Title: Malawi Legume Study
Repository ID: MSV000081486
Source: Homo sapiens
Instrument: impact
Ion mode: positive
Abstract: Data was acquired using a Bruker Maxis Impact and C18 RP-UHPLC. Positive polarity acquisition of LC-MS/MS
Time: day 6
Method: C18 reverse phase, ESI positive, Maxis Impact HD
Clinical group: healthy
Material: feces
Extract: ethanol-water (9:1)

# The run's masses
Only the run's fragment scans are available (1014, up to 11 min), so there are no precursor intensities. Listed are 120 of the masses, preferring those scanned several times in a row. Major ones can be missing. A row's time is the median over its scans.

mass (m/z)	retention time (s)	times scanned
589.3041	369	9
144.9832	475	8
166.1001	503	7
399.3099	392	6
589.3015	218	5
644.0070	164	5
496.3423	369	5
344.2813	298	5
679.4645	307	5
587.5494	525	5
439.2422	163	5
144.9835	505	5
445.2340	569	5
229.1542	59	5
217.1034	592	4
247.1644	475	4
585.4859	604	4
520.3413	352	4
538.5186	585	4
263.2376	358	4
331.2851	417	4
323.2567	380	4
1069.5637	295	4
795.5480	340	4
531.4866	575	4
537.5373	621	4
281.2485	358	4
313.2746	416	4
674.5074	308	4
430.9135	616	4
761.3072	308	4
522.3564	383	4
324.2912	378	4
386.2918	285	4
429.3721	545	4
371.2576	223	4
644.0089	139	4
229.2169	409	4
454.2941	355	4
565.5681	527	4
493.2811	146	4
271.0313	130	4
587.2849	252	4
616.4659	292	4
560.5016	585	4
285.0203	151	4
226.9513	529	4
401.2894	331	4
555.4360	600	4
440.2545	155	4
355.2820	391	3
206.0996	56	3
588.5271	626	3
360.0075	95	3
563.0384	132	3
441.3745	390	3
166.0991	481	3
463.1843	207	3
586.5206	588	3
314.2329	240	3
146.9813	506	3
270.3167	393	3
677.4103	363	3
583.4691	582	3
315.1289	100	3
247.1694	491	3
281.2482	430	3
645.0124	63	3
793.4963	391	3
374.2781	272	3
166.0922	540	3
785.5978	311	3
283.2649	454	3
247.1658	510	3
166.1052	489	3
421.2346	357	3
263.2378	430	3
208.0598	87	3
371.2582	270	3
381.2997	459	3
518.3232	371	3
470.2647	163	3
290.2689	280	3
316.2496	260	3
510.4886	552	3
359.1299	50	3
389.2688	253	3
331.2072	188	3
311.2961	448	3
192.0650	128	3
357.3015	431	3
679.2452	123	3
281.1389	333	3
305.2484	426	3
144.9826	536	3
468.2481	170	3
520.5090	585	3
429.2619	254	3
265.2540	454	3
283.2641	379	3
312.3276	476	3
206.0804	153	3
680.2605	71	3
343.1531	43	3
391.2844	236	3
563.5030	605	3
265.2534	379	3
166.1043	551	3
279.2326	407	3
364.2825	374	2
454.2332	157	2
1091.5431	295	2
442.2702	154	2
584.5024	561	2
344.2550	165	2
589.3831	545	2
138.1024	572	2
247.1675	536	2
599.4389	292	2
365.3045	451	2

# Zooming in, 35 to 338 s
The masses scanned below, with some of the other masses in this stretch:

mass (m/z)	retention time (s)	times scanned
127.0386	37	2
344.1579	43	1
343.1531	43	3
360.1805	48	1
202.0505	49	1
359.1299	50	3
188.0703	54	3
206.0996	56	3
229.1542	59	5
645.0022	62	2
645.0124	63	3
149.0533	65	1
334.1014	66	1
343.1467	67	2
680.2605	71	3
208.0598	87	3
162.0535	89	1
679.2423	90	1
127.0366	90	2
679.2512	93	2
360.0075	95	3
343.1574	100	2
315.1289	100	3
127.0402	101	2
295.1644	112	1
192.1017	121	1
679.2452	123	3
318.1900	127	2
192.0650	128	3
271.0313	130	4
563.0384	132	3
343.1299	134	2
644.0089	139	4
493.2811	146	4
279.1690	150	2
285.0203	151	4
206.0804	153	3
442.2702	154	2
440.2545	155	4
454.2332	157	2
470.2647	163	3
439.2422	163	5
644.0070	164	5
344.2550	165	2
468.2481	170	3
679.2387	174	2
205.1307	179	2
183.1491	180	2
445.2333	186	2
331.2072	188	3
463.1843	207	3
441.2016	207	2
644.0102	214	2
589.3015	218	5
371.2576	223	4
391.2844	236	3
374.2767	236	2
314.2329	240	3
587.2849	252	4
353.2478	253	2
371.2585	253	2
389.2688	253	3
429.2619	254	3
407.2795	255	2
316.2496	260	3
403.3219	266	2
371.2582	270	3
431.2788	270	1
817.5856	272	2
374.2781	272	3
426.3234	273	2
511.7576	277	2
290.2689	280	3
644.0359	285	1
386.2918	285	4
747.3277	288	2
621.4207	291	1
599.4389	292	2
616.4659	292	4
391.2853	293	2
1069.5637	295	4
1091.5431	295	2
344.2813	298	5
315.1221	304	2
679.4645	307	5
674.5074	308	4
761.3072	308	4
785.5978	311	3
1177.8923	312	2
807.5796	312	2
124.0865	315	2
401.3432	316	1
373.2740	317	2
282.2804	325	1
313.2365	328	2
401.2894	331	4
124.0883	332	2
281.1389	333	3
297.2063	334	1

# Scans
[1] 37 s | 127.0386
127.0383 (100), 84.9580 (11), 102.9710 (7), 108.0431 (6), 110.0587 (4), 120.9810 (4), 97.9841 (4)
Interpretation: Best ion formula, uncertain: C6H7O3+. This scan alone may not settle the call.

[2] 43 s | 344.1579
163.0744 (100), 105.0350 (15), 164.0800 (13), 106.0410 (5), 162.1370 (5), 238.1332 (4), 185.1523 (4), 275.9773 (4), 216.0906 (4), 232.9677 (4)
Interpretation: Tentatively Di(propylene glycol) dibenzoate, CC(COCC(C)OC(=O)c1ccccc1)OC(=O)c1ccccc1 (C20H22O5, [M+H]+). Confidence 0.56. Class: Benzene and substituted derivatives. The selected precursor is its M+1 isotope peak.

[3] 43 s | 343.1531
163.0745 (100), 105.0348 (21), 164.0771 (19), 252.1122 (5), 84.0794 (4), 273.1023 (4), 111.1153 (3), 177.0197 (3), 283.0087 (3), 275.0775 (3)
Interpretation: Tentatively Di(propylene glycol) dibenzoate, CC(COCC(C)OC(=O)c1ccccc1)OC(=O)c1ccccc1 or a related isomer (C20H22O5, [M+H]+). This scan alone may not settle the call. Confidence 0.68.
Chance of each structure for C20H22O5 [M+H]+: Di(propylene glycol) dibenzoate, CC(COCC(C)OC(=O)c1ccccc1)OC(=O)c1ccccc1, p=0.46; 2-(2-benzoyloxypropoxy)propyl benzoate, CC(COC(=O)c1ccccc1)OCC(C)OC(=O)c1ccccc1, p=0.08; 3-(3-benzoyloxypropoxy)propyl benzoate, O=C(OCCCOCCCOC(=O)c1ccccc1)c1ccccc1, p=0.06; none of these, p=0.40
Peak assignments: 163.0745 C10H11O2+; 105.0348 C7H5O+

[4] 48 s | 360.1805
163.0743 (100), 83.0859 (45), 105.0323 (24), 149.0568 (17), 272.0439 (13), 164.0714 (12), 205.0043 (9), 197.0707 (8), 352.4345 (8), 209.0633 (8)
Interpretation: Elutes with scan 3, and together they fit one molecule, C20H22O5, as [M+H]+ there and [M+NH4]+ here. The ion is then C20H26NO5+.
Chance of each structure for C20H22O5 [M+NH4]+: Di(propylene glycol) dibenzoate, CC(COCC(C)OC(=O)c1ccccc1)OC(=O)c1ccccc1, p=0.15; none of these, p=0.85
Peak assignments: 164.0714 C9H10NO2+; 163.0743 C10H11O2+; 105.0323 C7H5O+; 83.0859 C6H11+

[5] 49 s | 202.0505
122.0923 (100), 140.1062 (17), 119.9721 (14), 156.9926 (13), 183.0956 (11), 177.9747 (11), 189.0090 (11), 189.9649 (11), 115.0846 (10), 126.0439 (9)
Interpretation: Best ion formula, uncertain: C6H13NNaO3S+. Much of the strong signal is not assigned to this ion.

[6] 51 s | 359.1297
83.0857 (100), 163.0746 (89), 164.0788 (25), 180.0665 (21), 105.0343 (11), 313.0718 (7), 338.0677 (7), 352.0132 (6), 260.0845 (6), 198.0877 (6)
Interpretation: Best ion formula, uncertain: C12H27N2O6S2+. This ion alone may not settle the call. Confidence 0.57.
Peak assignments: 180.0665 C9H10NO3+; 163.0746 C10H11O2+; 105.0343 C7H5O+; 83.0857 C6H11+

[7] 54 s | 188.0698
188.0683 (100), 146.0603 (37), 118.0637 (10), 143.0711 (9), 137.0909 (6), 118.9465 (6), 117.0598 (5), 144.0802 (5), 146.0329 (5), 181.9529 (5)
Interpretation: Precursor loses C2H2O to 146.0603, CO2 to 144.0802. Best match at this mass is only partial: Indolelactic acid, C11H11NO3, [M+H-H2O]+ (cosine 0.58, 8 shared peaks).

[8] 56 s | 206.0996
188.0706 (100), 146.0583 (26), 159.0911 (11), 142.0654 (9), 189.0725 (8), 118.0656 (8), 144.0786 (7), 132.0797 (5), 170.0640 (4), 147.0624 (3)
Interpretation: By mass alone: 118.0656 C8H8N+.

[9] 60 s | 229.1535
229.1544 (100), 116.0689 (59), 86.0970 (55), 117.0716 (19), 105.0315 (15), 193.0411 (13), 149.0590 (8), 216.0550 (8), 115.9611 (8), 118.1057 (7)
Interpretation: The ion is C11H21N2O3+. This scan alone may not settle the call.

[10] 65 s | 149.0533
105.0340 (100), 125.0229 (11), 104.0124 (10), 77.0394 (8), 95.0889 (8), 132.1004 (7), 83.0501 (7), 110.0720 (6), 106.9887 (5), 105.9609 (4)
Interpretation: No annotation.

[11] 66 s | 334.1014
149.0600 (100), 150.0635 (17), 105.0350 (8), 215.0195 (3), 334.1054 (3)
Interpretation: Formula candidates: C16H17FN3O2S+ 0.25.

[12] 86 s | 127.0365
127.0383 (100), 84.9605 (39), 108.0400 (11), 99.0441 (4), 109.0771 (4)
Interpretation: Reads as inorganic or metal-containing ion. This scan alone may not settle the call. Confidence 0.54.

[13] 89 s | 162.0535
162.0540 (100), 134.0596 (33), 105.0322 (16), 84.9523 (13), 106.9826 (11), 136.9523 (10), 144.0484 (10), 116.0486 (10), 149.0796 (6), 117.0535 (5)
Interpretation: Best ion formula, uncertain: C7H9NNaO2+. This scan alone may not settle the call.

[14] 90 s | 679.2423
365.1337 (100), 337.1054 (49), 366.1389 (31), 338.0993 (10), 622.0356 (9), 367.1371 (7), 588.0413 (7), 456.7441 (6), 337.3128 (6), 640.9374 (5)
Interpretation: Best ion formula, uncertain: C35H35N8O5S+. This scan alone may not settle the call. Confidence 0.70.
Chance of each structure for C35H34N8O5S [M+H]+: [C-]#[N+]C(=Cc1cc2c(s1)-c1ccc(N(C)CCOC(=O)NCc3ccc(COc4nc(N)nc5nc[nH]c45)cc3)cc1C2(C)C)C(=O)OC, p=0.15; COC(=O)C(C#N)=Cc1cc2c(s1)-c1ccc(N(C)CCOC(=O)NCc3ccc(COc4nc(N)nc5nc[nH]c45)cc3)cc1C2(C)C, p=0.09; none of these, p=0.76

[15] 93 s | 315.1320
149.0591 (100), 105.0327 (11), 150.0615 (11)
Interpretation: Best ion formula, uncertain: C15H20N2NaO4+. This ion alone may not settle the call. Confidence 0.70.
Peak assignments: 149.0591 C9H9O2+; 105.0327 C7H5O+

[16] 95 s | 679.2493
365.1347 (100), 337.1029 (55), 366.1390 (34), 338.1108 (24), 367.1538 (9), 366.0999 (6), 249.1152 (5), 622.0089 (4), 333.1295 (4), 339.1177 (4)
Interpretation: Best ion formula, uncertain: C35H35N8O5S+. This scan alone may not settle the call. Confidence 0.64.
Chance of each structure for C35H34N8O5S [M+H]+: [C-]#[N+]C(=Cc1cc2c(s1)-c1ccc(N(C)CCOC(=O)NCc3ccc(COc4nc(N)nc5nc[nH]c45)cc3)cc1C2(C)C)C(=O)OC, p=0.13; COC(=O)C(C#N)=Cc1cc2c(s1)-c1ccc(N(C)CCOC(=O)NCc3ccc(COc4nc(N)nc5nc[nH]c45)cc3)cc1C2(C)C, p=0.08; none of these, p=0.79

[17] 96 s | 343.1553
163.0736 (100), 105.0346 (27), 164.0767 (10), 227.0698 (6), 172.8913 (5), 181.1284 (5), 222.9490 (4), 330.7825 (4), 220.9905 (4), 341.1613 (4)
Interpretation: The ion is C20H23O5+. This scan alone may not settle the call. Much of the strong signal is not assigned to this ion.

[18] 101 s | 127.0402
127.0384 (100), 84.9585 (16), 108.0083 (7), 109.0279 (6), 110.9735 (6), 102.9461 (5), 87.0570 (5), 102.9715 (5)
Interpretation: Best ion formula, uncertain: C6H7O3+. This scan alone may not settle the call.

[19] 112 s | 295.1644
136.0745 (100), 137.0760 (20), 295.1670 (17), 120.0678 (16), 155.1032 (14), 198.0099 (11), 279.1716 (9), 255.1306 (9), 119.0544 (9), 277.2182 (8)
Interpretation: Likely formula C15H22N2O4 ([M+H]+, ion C15H23N2O4+). Confidence 0.96. Class: Carboxylic acids and derivatives.
Chance of each structure for C15H22N2O4 [M+H]+: H-Tyr-Leu-OH, CC(C)CC(NC(=O)C(N)Cc1ccc(O)cc1)C(=O)O, p=0.14; H-Tyr-Ile-OH, CCC(C)C(NC(=O)C(N)Cc1ccc(O)cc1)C(=O)O, p=0.07; none of these, p=0.79
Peak assignments: 295.1670 precursor; 136.0745 C8H10NO+

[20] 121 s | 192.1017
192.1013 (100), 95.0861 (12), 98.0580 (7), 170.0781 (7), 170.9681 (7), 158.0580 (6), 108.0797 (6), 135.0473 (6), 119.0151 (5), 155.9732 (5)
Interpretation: Best ion formula, uncertain: C11H14NO2+.

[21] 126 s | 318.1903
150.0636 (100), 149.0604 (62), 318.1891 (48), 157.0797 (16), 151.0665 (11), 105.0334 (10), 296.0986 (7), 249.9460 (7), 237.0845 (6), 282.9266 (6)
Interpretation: The ion is C15H28NO6+. This scan alone may not settle the call. Much of the strong signal is not assigned to this ion.

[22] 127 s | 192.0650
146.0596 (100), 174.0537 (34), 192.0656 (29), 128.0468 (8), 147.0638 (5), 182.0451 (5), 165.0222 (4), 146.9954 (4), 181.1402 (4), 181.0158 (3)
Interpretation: Tentatively (2-oxo-2,3-dihydro-1H-indol-3-yl)acetic acid, O=C(O)CC1C(O)=Nc2ccccc21 (C10H9NO3, [M+H]+). This scan alone may not settle the call. Confidence 0.56.
Chance of each structure for C10H9NO3 [M+H]+: (2-oxo-2,3-dihydro-1H-indol-3-yl)acetic acid, O=C(O)CC1C(O)=Nc2ccccc21, p=0.56; 5-hydroxyindole-3-acetic acid, O=C(O)Cc1c[nH]c2ccc(O)cc12, p=0.04; none of these, p=0.40
Peak assignments: 192.0656 precursor; 174.0537 C10H8NO2+; 146.0596 C9H8NO+

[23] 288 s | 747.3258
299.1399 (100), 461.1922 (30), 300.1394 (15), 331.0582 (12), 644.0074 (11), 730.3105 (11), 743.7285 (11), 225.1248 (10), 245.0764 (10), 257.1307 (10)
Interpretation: Best ion formula, uncertain: C39H47N4O11+. This scan alone may not settle the call. Confidence 0.72.
Chance of each structure for C39H46N4O11 [M+H]+: C=CC1=C(C)C(=Cc2[nH]c(Cc3[nH]c(C=C4NC(=O)C(C)=C4C=C)c(C)c3CCC(=O)OCC3OC(O)C(O)C(O)C3O)c(CCC(=O)O)c2C)NC1=O, p=0.25; C=CC1=C(C)C(=Cc2[nH]c(Cc3[nH]c(C=C4NC(=O)C(C)=C4C=C)c(C)c3CCC(=O)O)c(CCC(=O)OC3OC(CO)C(O)C(O)C3O)c2C)NC1=O, p=0.13; none of these, p=0.62
Peak assignments: 461.1922 C23H29N2O8+; 299.1399 C17H19N2O3+; 257.1307 C20H17+; 245.0764 C9H13N2O6+; 225.1248 C11H17N2O3+

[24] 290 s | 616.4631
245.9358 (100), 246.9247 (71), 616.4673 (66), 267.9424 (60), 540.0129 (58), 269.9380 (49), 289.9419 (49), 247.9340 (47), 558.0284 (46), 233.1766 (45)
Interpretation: The ion is C30H66NO11+. This scan alone may not settle the call. Much of the strong signal is not assigned to this ion.

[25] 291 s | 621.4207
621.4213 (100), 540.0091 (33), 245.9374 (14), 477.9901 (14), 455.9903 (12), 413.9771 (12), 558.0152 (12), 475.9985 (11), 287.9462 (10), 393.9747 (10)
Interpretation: The ion is C30H62NaO11+. This ion alone may not settle the call. Much of the strong signal is not assigned to this ion.

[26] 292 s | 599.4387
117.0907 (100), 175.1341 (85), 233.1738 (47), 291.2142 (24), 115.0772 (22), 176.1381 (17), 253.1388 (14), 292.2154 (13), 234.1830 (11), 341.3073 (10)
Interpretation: Tentatively PPG (10), CC(O)COC(C)COC(C)COC(C)COC(C)COC(C)COC(C)COC(C)COC(C)COC(C)CO (C30H62O11, [M+H]+). Confidence 0.63. Class: Organooxygen compounds.
Chance of each structure for C30H62O11 [M+H]+: PPG (10), CC(O)COC(C)COC(C)COC(C)COC(C)COC(C)COC(C)COC(C)COC(C)COC(C)CO, p=0.63; CC(O)COC(C)COC(C)COC(C)COC(C)COCC(C)OCC(C)OCC(C)OCC(C)OCC(C)O, p=0.16; none of these, p=0.21
Peak assignments: 233.1738 C12H25O4+; 175.1341 C9H19O3+; 117.0907 C6H13O2+

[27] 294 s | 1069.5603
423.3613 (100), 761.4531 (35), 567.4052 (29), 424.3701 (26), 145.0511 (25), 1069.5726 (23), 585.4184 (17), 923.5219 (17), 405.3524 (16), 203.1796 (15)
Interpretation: [M+H]+ of C54H84O21; probably Soyasaponin bg, CC1=C(O)C(=O)CC(OC2CC(C)(C)CC3C4=CCC5C6(C)CCC(OC7OC(C(=O)O)C(O)C(O)C7OC7OC(CO)C(O)C(O)C7OC7OC(C)C(O)C(O)C7O)C(C)(CO)C6CCC5(C)C4(C)CCC23C)O1 or a near isomer. Confidence 0.79.
Peak assignments: 423.3613 C30H47O+; 405.3524 C30H45+; 203.1796 C15H23+

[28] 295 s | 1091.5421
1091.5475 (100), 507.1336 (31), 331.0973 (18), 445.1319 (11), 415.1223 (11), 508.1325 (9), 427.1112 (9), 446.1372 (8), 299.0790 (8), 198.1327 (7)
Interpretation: Comes out with scan 27, and together they fit one molecule, C54H84O21, as [M+H]+ there and [M+Na]+ here. [M+Na]+ of C54H84O21; probably Soyasaponin bg, CC1=C(O)C(=O)CC(OC2CC(C)(C)CC3C4=CCC5C6(C)CCC(OC7OC(C(=O)O)C(O)C(O)C7OC7OC(CO)C(O)C(O)C7OC7OC(C)C(O)C(O)C7O)C(C)(CO)C6CCC5(C)C4(C)CCC23C)O1 or a near isomer. Confidence 0.82. Class: Prenol lipids.
Peak assignments: 1091.5475 precursor; 331.0973 C21H15O4+

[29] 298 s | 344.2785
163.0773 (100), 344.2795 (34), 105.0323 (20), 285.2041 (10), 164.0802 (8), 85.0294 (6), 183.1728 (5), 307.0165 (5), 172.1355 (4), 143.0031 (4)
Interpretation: The ion is C19H38NO4+. This scan alone may not settle the call. Much of the strong signal is not assigned to this ion.

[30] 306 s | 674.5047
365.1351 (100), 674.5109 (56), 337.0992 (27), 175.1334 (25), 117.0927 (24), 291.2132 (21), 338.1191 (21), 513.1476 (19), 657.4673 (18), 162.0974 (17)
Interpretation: Best ion formula, uncertain: C33H72NO12+. This scan alone may not settle the call.

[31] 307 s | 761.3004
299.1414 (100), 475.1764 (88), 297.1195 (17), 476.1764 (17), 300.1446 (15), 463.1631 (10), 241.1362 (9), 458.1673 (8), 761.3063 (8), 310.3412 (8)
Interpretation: Likely formula C39H44N4O12 ([M+H]+, ion C39H45N4O12+). This scan alone may not settle the call. Confidence 0.73.
Chance of each structure for C39H44N4O12 [M+H]+: Bilirubin glucuronide, C=CC1=C(C)C(=Cc2[nH]c(Cc3[nH]c(C=C4NC(=O)C(C)=C4C=C)c(C)c3CCC(=O)O)c(CCC(=O)OC3OC(C(=O)O)C(O)C(O)C3O)c2C)NC1=O, p=0.16; mono(glucosyluronic acid)bilirubin, C=CC1=C(C)C(=Cc2[nH]c(Cc3[nH]c(C=C4NC(=O)C(C)=C4C=C)c(C)c3CCC(=O)OC3OC(C(=O)O)C(O)C(O)C3O)c(CCC(=O)O)c2C)NC1=O, p=0.09; C=CC1=C(C)C(=CC2=NC(Cc3[nH]c(C=C4NC(=O)C(C)=C4C=C)c(C)c3CCC(=O)OC3OC(C(=O)O)C(O)C(O)C3O)C(CCC(=O)O)=C2C)NC1=O, p=0.04; C=CC1=C(C)C(=Cc2[nH]c(Cc3[nH]c(C=C4NC(=O)C(C)=C4C=C)c(C)c3CCC(=O)O)c(CCC(=O)OC3C(O)OC(C(=O)O)C(O)C3O)c2C)NC1=O, p=0.03; none of these, p=0.68
Peak assignments: 761.3063 precursor; 476.1764 C20H30NO12+; 458.1673 C20H28NO11+

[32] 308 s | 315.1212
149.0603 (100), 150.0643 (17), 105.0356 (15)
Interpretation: [M+H]+ of C18H18O5, probably Diethylene glycol dibenzoate, O=C(OCCOCCOC(=O)c1ccccc1)c1ccccc1. This scan alone may not settle the call. Confidence 0.79.
Chance of each structure for C18H18O5 [M+H]+: Diethylene glycol dibenzoate, O=C(OCCOCCOC(=O)c1ccccc1)c1ccccc1, p=0.79; none of these, p=0.21
Peak assignments: 149.0603 C9H9O2+ (*CCOC(=O)c1ccccc1)

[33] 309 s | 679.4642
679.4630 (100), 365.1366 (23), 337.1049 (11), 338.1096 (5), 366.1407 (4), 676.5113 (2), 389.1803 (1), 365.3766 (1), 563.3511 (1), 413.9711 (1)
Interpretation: Best ion formula, uncertain: C33H68NaO12+. This ion alone may not settle the call.

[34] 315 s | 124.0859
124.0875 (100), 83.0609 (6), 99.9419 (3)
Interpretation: Best ion formula, uncertain: C6H10N3+. This scan alone may not settle the call. Confidence 0.76.
Peak assignments: 124.0875 precursor; 83.0609 C4H7N2+

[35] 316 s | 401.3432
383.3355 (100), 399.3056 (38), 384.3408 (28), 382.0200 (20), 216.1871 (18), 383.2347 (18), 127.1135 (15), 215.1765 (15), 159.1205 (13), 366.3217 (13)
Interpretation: Best ion formula, uncertain: C27H45O2+.

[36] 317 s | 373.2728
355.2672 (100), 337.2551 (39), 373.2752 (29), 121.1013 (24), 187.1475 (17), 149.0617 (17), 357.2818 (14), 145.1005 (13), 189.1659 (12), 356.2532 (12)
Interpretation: The ion is C24H37O3+. This scan alone may not settle the call.

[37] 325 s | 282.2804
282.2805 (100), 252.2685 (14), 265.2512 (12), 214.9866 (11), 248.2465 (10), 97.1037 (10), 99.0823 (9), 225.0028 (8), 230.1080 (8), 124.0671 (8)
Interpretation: Best ion formula, uncertain: C18H36NO+.

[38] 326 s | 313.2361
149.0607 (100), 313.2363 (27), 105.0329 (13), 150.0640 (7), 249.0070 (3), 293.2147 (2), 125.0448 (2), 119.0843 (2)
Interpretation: Best ion formula, uncertain: C18H33O4+. This scan alone may not settle the call. Confidence 0.82.
Peak assignments: 313.2363 precursor; 149.0607 C9H9O2+; 105.0329 C7H5O+

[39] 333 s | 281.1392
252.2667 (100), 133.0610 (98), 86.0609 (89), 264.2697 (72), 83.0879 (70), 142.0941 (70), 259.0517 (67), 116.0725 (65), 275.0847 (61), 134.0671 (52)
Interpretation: Best ion formula, uncertain: C15H21O5+. This scan alone may not settle the call. Much of the strong signal is not assigned to this ion.

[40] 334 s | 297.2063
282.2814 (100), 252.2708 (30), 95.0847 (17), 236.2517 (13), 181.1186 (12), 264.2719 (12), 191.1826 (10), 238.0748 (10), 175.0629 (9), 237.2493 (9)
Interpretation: Best ion formula, uncertain: C15H30NaO4+. This ion alone may not settle the call. Much of the strong signal is not assigned to this ion.

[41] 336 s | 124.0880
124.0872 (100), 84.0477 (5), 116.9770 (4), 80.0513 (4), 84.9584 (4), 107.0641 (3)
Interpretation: Best ion formula, uncertain: C6H10N3+. This scan alone may not settle the call.

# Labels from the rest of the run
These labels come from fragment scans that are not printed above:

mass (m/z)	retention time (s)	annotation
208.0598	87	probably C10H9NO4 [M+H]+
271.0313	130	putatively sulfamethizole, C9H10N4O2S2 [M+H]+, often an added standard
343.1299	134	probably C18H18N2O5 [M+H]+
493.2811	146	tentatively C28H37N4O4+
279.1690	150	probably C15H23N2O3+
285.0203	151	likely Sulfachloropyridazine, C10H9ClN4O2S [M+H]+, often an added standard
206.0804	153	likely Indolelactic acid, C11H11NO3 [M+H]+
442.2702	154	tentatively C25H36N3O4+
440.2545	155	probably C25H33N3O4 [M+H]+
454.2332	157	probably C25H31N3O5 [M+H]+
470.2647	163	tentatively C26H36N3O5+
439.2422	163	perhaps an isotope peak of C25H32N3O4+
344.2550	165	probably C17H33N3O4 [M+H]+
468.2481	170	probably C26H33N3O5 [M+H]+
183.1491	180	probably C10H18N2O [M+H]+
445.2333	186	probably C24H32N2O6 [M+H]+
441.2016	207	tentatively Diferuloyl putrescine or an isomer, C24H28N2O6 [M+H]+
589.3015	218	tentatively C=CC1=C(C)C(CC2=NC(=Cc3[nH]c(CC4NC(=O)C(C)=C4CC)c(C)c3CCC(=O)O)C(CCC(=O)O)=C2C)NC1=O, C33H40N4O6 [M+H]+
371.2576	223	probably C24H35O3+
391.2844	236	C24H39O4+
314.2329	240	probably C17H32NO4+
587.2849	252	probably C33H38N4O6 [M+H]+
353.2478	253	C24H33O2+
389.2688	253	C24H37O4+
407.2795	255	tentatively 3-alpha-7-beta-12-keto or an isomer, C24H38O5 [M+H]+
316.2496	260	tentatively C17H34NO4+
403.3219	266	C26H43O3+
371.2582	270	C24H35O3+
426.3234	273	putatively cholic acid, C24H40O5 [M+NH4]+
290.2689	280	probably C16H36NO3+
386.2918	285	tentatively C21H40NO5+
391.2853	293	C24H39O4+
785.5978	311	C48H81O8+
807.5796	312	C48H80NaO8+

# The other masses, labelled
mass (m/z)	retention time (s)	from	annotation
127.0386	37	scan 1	tentatively C6H7O3+
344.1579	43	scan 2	perhaps an isotope peak of C20H23O5+
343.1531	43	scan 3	tentatively Di(propylene glycol) dibenzoate or an isomer, C20H22O5 [M+H]+, usually a lab contaminant
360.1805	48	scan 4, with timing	probably [M+NH4]+ of the molecule that gives 343.1531 (tentatively Di(propylene glycol) dibenzoate or an isomer), usually a lab contaminant
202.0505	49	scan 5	tentatively C6H13NNaO3S+ (the spectrum may be mixed)
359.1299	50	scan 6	tentatively C12H27N2O6S2+
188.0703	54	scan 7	unknown
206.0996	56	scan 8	unknown
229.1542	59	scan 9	probably C11H21N2O3+
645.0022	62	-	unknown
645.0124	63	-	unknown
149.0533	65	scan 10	unknown
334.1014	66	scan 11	unknown
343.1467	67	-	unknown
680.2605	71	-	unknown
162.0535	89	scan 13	tentatively C7H9NNaO2+
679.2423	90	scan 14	tentatively C35H35N8O5S+
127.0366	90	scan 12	probably an inorganic or metal-containing ion
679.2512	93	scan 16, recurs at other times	tentatively C35H35N8O5S+ (perhaps background, or a peak's tail)
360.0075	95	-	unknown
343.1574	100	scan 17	probably C20H23O5+ (the spectrum may be mixed)
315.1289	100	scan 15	tentatively C15H20N2NaO4+
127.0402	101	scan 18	tentatively C6H7O3+
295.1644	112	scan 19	probably C15H22N2O4 [M+H]+
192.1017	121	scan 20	tentatively C11H14NO2+
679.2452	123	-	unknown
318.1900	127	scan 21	probably C15H28NO6+ (the spectrum may be mixed)
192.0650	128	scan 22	tentatively (2-oxo-2,3-dihydro-1H-indol-3-yl)acetic acid, C10H9NO3 [M+H]+
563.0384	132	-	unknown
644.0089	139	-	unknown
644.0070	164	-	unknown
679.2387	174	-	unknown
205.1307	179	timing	probably [M+Na]+ of the molecule that gives 183.1491 (C10H18N2O)
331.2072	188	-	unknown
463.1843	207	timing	probably [M+Na]+ of the molecule that gives 441.2016 (tentatively Diferuloyl putrescine or an isomer)
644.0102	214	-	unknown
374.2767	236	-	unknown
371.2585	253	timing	probably [M+H-2H2O]+ of the molecule that gives 407.2795 (tentatively 3-alpha-7-beta-12-keto or an isomer)
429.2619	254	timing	probably [M+Na]+ of the molecule that gives 407.2795 (tentatively 3-alpha-7-beta-12-keto or an isomer)
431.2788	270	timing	probably [M+Na]+ of the molecule that gives 426.3234 (putatively cholic acid)
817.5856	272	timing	probably [2M+H]+ of the molecule that gives 426.3234 (putatively cholic acid)
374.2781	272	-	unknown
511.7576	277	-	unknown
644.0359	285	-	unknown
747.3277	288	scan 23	tentatively C39H47N4O11+
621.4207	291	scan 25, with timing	probably [M+Na]+ of the molecule that gives 599.4389 (tentatively PPG (10)), usually a lab contaminant
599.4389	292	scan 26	tentatively PPG (10), C30H62O11 [M+H]+, usually a lab contaminant
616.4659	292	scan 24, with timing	probably [M+NH4]+ of the molecule that gives 599.4389 (tentatively PPG (10)), usually a lab contaminant
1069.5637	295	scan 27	likely Soyasaponin bg or an isomer, C54H84O21 [M+H]+
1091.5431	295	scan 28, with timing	probably [M+Na]+ of the molecule that gives 1069.5637 (likely Soyasaponin bg or an isomer)
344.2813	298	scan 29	probably C19H38NO4+ (the spectrum may be mixed)
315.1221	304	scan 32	likely Diethylene glycol dibenzoate, C18H18O5 [M+H]+, usually a lab contaminant
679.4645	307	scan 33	tentatively C33H68NaO12+
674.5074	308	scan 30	tentatively C33H72NO12+
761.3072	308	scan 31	probably C39H44N4O12 [M+H]+
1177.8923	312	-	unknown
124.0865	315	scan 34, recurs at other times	tentatively C6H10N3+ (perhaps background, or a peak's tail)
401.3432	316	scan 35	tentatively C27H45O2+
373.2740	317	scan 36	probably C24H37O3+
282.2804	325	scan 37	tentatively C18H36NO+
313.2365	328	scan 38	tentatively C18H33O4+
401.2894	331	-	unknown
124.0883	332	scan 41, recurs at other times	tentatively C6H10N3+ (perhaps background, or a peak's tail)
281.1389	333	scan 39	tentatively C15H21O5+ (the spectrum may be mixed)
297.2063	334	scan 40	tentatively C15H30NaO4+ (the spectrum may be mixed)

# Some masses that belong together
- At 43 s, 2 masses probably come from one molecule, tentatively Di(propylene glycol) dibenzoate or an isomer (C20H22O5), usually a lab contaminant: 343.1531 [M+H]+ and 360.1805 [M+NH4]+.
- At 180 s, 2 masses probably come from one molecule, C10H18N2O: 183.1491 [M+H]+ and 205.1307 [M+Na]+.
- At 207 s, 2 masses probably come from one molecule, tentatively Diferuloyl putrescine or an isomer (C24H28N2O6): 441.2016 [M+H]+ and 463.1843 [M+Na]+.
- At 255 s, 3 masses probably come from one molecule, tentatively 3-alpha-7-beta-12-keto or an isomer (C24H38O5): 407.2795 [M+H]+, 429.2619 [M+Na]+ and 371.2585 [M+H-2H2O]+.
- At 273 s, 3 masses probably come from one molecule, putatively cholic acid (C24H40O5): 426.3234 [M+NH4]+, 431.2788 [M+Na]+ and 817.5856 [2M+H]+.
- At 292 s, 3 masses probably come from one molecule, tentatively PPG (10) (C30H62O11), usually a lab contaminant: 599.4389 [M+H]+, 621.4207 [M+Na]+ and 616.4659 [M+NH4]+.
- At 295 s, 2 masses probably come from one molecule, likely Soyasaponin bg or an isomer (C54H84O21): 1069.5637 [M+H]+ and 1091.5431 [M+Na]+.